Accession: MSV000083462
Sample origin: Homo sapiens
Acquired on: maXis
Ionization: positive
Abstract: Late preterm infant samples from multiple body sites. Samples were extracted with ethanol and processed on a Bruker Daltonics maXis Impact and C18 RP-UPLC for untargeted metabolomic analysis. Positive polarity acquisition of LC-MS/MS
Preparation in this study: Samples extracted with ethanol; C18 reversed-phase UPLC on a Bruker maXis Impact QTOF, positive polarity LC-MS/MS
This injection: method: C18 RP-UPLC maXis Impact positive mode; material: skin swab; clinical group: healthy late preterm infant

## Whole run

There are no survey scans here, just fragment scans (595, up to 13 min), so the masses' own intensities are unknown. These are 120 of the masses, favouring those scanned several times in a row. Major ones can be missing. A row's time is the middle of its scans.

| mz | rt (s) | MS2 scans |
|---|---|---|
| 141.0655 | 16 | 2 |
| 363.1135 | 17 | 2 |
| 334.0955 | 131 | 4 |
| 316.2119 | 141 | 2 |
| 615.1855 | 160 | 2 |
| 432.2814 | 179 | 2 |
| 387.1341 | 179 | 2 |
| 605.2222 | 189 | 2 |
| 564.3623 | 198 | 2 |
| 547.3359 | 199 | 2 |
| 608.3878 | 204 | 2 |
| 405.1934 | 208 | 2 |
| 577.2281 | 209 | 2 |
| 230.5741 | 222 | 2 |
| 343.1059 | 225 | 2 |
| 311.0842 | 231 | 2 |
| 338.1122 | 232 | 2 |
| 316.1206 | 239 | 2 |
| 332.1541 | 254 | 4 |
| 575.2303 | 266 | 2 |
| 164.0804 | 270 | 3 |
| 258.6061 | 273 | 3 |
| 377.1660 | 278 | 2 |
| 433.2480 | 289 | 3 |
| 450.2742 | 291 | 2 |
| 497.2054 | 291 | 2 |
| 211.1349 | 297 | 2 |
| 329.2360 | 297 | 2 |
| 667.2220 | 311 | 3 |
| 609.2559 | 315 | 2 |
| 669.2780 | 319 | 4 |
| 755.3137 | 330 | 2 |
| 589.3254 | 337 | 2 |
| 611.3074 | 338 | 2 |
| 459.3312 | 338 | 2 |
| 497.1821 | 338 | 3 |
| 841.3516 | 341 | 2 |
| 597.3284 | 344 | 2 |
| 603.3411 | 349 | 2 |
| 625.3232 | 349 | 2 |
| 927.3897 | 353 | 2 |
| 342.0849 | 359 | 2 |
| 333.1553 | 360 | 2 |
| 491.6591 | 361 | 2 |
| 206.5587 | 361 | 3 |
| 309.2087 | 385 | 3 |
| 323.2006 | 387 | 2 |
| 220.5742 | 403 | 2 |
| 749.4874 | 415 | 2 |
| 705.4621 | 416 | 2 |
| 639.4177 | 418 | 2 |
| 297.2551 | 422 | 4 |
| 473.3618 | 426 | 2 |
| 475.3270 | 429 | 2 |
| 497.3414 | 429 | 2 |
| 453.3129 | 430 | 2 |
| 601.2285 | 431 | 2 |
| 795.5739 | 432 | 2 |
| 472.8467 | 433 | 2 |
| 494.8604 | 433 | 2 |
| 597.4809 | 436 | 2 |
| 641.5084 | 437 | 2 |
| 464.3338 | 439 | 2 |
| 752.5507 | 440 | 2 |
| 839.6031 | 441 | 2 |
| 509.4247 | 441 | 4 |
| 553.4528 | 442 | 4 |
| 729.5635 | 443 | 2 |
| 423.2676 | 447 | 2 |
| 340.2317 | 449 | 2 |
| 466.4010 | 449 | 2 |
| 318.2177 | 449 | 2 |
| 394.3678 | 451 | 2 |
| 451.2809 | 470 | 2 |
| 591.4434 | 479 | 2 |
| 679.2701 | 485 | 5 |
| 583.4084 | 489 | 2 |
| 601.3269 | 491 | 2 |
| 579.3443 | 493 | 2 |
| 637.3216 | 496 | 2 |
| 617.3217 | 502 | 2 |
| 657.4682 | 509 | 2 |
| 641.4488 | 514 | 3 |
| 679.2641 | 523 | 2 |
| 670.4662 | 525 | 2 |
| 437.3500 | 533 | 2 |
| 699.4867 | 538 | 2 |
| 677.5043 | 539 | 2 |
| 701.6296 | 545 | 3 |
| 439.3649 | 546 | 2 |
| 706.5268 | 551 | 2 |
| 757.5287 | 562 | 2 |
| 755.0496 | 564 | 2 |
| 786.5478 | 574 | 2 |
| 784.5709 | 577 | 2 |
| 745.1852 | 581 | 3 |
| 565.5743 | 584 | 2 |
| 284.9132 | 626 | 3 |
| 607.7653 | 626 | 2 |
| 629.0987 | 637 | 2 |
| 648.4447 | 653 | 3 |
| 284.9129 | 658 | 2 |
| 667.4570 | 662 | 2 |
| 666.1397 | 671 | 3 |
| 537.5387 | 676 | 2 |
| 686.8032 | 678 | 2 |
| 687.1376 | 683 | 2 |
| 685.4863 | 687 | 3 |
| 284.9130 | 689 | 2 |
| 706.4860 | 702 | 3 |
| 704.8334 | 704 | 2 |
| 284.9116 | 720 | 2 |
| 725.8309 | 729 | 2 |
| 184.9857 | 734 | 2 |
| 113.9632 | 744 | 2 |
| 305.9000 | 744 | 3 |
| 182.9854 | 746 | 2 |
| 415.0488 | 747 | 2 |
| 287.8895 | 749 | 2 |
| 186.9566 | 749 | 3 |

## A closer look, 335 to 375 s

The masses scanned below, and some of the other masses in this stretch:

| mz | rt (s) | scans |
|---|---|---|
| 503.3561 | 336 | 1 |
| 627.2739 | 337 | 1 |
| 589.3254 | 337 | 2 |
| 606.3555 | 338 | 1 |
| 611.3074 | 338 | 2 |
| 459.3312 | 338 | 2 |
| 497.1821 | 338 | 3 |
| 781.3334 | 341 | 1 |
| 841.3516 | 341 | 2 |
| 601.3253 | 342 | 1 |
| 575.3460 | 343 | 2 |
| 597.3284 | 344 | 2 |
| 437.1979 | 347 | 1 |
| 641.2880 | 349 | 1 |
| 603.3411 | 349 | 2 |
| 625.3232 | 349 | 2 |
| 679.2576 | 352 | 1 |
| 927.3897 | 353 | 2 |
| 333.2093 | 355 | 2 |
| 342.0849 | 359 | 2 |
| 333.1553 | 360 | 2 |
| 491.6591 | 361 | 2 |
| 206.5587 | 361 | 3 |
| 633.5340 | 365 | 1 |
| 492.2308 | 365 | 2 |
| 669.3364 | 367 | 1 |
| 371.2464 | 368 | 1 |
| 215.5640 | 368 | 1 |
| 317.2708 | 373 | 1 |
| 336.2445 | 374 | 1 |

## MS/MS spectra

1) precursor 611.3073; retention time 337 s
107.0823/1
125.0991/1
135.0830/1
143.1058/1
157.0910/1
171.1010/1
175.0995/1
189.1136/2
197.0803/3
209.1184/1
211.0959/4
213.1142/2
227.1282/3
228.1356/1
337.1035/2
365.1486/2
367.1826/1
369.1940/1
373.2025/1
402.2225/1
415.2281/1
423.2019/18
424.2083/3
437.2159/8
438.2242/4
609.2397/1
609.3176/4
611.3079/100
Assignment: Best ion formula, uncertain: C29H48NaO12+.
Annotated peaks:
  143.1058 C8H15O2+
  189.1136 C9H17O4+
  209.1184 C12H17O3+
  213.1142 C11H17O4+
  365.1486 C15H25O10+
  369.1940 C19H29O7+
  373.2025 C20H30NaO5+
  611.3079 precursor

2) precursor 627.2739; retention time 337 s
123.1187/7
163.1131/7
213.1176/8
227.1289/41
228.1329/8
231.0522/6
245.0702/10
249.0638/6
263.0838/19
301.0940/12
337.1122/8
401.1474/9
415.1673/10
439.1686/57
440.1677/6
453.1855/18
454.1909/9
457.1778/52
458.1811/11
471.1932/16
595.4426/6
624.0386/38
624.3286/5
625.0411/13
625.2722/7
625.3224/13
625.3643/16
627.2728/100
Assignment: Best ion formula, uncertain: C29H48KO12+. Another ion of the same compound would help confirm this.

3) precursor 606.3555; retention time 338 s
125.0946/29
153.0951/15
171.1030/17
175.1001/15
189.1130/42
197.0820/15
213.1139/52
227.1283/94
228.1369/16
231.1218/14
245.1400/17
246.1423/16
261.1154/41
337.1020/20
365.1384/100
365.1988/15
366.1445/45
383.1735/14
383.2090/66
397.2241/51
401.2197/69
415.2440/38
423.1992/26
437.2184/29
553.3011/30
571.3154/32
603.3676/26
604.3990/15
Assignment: Best ion formula, uncertain: C29H52NO12+.
Annotated peaks:
  125.0946 C8H13O+
  171.1030 C9H15O3+
  189.1130 C9H17O4+
  197.0820 C10H13O4+
  213.1139 C11H17O4+
  227.1283 C12H19O4+
  228.1369 C15H18NO+
  231.1218 C11H19O5+
  245.1400 C12H21O5+
  383.2090 C20H31O7+
  397.2241 C21H33O7+
  401.2197 C20H33O8+
  553.3011 C29H45O10+ (2 H2O + NH3 lost)
  571.3154 C29H47O11+ (H2O + NH3 lost)

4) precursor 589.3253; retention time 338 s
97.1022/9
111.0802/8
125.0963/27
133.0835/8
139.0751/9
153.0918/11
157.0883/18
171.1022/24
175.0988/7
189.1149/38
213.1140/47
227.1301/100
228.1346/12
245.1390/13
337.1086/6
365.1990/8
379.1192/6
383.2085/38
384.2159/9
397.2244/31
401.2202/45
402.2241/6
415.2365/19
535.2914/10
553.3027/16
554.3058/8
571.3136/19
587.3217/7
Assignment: Best ion formula, uncertain: C29H49O12+. Another ion of the same compound would help confirm this.
Annotated peaks:
  97.1022 C7H13+
  111.0802 C7H11O+
  125.0963 C8H13O+
  139.0751 C8H11O2+
  153.0918 C9H13O2+
  171.1022 C9H15O3+
  175.0988 C8H15O4+
  213.1140 C11H17O4+
  227.1301 C12H19O4+
  245.1390 C12H21O5+
  365.1990 C20H29O6+
  383.2085 C20H31O7+
  397.2244 C21H33O7+
  401.2202 C20H33O8+
  415.2365 C21H35O8+
  535.2914 C29H43O9+ (3 H2O lost)
  553.3027 C29H45O10+ (2 H2O lost)
  571.3136 C29H47O11+ (H2O lost)

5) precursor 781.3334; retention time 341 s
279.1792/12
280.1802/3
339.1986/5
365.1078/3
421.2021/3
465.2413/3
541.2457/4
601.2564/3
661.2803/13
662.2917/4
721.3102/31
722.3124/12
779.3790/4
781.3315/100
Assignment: C36H54NaO17+; most likely C36H54O17 as [M+Na]+. No structure assigned.
Annotated peaks:
  279.1792 C13H27O6+
  465.2413 C23H38NaO8+
  781.3315 precursor

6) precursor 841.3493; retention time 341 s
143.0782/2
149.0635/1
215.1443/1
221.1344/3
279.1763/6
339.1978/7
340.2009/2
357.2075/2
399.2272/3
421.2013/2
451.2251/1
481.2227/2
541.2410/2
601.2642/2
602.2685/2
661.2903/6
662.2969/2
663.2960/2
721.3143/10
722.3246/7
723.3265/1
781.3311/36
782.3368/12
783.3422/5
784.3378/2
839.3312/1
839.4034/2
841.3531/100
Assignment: Neutral losses: C2H4O2 to 781.3311, C6H12O6 to 661.2903. Formula: undetermined. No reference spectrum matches.

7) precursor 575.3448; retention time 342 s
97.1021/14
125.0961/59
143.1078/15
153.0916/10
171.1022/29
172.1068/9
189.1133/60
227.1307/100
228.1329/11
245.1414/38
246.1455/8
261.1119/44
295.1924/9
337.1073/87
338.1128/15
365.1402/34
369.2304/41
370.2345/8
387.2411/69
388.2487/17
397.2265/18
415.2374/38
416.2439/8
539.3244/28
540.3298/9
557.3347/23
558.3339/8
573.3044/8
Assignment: Best ion formula, uncertain: C29H51O11+.
Annotated peaks:
  97.1021 C7H13+
  125.0961 C8H13O+
  143.1078 C8H15O2+
  153.0916 C9H13O2+
  171.1022 C9H15O3+
  189.1133 C9H17O4+
  227.1307 C12H19O4+
  245.1414 C12H21O5+
  261.1119 C15H17O4+
  295.1924 C17H27O4+
  369.2304 C20H33O6+
  387.2411 C20H35O7+
  397.2265 C21H33O7+
  415.2374 C21H35O8+
  539.3244 C29H47O9+ (2 H2O lost)
  557.3347 C29H49O10+ (H2O lost)

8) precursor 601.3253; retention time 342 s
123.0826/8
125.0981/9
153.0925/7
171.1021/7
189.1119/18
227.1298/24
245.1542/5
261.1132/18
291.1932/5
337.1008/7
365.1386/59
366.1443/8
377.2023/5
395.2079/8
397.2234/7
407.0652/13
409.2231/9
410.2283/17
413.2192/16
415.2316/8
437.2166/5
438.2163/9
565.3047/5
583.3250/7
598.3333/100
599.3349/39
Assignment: Best ion formula, uncertain: C30H49O12+. This scan alone may not settle the call. Much of the strong signal is not assigned to this ion.

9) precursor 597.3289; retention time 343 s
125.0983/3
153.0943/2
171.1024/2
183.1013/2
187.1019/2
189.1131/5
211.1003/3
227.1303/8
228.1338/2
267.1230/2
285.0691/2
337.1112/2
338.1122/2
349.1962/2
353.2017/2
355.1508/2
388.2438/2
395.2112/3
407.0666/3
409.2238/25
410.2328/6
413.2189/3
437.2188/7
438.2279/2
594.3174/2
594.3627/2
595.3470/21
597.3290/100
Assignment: Best ion formula, uncertain: C29H50NaO11+.
Annotated peaks:
  171.1024 C9H15O3+
  189.1131 C9H17O4+
  227.1303 C12H19O4+
  349.1962 C18H30NaO5+
  395.2112 C21H31O7+
  437.2188 C21H34NaO8+
  597.3290 precursor

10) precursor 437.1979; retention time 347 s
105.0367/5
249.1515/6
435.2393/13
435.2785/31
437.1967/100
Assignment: Best ion formula, uncertain: C24H30NaO6+. This scan alone may not settle the call.

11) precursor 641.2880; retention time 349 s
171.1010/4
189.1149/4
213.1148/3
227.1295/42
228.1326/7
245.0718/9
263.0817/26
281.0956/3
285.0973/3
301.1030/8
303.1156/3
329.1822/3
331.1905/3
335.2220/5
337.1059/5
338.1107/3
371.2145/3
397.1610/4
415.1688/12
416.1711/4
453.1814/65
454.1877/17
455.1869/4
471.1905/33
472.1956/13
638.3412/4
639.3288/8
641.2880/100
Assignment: Ranked ion formulas (unconfirmed): C37H41N2O8+ 0.11. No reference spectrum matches.

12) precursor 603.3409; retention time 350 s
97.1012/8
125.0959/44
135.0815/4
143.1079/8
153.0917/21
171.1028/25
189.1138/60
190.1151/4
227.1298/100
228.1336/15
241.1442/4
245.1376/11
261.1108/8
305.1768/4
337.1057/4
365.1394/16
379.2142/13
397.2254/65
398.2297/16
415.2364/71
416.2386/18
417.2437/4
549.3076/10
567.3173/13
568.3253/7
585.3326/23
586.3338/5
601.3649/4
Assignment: Best ion formula, uncertain: C30H51O12+.
Annotated peaks:
  97.1012 C7H13+
  125.0959 C8H13O+
  135.0815 C9H11O+
  143.1079 C8H15O2+
  153.0917 C9H13O2+
  171.1028 C9H15O3+
  189.1138 C9H17O4+
  227.1298 C12H19O4+
  241.1442 C13H21O4+
  245.1376 C12H21O5+
  261.1108 C15H17O4+
  379.2142 C21H31O6+
  397.2254 C21H33O7+
  415.2364 C21H35O8+
  549.3076 C30H45O9+ (3 H2O lost)
  567.3173 C30H47O10+ (2 H2O lost)
  585.3326 C30H49O11+ (H2O lost)

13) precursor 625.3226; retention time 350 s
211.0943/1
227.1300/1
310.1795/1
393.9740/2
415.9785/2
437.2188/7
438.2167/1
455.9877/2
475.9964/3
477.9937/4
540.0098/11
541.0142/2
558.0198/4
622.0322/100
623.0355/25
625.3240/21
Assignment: Best ion formula, uncertain: C30H50NaO12+. This scan alone may not settle the call. Much of the strong signal is not assigned to this ion.

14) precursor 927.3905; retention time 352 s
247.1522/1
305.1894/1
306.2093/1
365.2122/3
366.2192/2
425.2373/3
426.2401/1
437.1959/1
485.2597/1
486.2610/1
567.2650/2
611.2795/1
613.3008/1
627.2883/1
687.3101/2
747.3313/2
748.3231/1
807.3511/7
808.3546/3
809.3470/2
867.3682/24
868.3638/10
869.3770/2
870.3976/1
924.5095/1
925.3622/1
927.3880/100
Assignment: Neutral losses: C2H4O2 to 867.3682, C6H12O6 to 747.3313. Formula: undetermined. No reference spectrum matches.

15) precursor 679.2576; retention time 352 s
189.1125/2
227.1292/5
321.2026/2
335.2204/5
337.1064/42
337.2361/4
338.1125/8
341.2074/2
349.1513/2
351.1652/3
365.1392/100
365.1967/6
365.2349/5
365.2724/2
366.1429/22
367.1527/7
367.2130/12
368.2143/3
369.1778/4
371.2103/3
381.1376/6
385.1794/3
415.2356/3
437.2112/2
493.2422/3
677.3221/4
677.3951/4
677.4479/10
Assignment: Ranked ion formulas (unconfirmed): C33H43O15+ 0.24. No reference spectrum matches.

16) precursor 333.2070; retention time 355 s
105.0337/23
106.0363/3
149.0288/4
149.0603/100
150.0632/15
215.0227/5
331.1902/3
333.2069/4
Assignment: Best ion formula, uncertain: C18H30NaO4+. Another ion of the same compound would help confirm this.
Annotated peaks:
  105.0337 C7H5O+
  149.0603 C9H9O2+
  333.2069 precursor

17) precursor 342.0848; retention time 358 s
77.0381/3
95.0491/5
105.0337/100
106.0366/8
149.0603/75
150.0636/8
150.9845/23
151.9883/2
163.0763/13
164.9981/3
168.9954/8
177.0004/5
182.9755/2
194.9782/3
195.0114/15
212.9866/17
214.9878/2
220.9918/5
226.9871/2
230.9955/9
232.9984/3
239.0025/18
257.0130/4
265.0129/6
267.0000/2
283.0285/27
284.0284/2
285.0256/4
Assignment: Ranked ion formulas (unconfirmed): C13H17N3O6P+ 0.35. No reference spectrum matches.

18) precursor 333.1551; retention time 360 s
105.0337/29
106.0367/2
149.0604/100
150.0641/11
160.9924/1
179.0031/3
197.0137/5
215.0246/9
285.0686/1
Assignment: Tentatively Diethylene glycol dibenzoate, O=C(OCCOCCOC(=O)c1ccccc1)c1ccccc1 (C18H18O5, [M+NH4]+). What was isolated is the M+1 isotope of that ion.

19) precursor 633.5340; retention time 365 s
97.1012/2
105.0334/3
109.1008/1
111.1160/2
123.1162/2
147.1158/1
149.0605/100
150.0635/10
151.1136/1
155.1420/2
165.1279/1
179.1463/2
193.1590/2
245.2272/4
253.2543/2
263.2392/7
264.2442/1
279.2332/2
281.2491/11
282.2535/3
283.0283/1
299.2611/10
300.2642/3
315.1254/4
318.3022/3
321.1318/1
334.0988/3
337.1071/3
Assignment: Best ion formula, uncertain: C36H73O8+. This scan alone may not settle the call.
Annotated peaks:
  149.0605 C9H9O2+
  245.2272 C18H29+
  263.2392 C18H31O+
  281.2491 C18H33O2+
  299.2611 C18H35O3+

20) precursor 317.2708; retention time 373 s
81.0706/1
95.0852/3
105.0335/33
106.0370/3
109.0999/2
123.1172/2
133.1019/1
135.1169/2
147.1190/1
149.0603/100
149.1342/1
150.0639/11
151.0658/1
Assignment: C18H37O4+; most likely C18H36O4 as [M+H]+. No structure assigned.

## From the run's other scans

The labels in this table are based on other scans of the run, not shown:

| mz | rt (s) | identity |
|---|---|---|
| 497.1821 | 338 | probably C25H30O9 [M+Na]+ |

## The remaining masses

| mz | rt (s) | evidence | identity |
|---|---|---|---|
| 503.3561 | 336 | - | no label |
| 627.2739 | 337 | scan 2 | tentatively C29H48KO12+ |
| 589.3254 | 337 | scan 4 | tentatively C29H49O12+ |
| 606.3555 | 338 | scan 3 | tentatively C29H52NO12+ |
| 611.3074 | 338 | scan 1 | tentatively C29H48NaO12+ |
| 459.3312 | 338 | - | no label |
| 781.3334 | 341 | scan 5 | probably C36H54O17 [M+Na]+ |
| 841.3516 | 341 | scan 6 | no label |
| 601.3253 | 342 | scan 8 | tentatively C30H49O12+ (the spectrum may be mixed) |
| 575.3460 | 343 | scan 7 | tentatively C29H51O11+ |
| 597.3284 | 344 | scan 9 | tentatively C29H50NaO11+ |
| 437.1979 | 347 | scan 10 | tentatively C24H30NaO6+ |
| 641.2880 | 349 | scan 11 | no label |
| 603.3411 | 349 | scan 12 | tentatively C30H51O12+ |
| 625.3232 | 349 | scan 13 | tentatively C30H50NaO12+ (the spectrum may be mixed) |
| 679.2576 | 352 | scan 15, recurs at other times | no label (perhaps background, or a peak's tail) |
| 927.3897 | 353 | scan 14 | no label |
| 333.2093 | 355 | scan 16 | tentatively C18H30NaO4+ |
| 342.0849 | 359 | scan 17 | no label |
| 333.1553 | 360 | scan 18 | perhaps an isotope peak of C18H22NO5+ |
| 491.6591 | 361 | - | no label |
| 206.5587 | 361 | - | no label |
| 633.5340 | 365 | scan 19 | tentatively C36H73O8+ |
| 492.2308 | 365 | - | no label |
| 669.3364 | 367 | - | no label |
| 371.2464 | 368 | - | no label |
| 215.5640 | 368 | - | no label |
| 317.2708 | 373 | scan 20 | probably C18H36O4 [M+H]+ |
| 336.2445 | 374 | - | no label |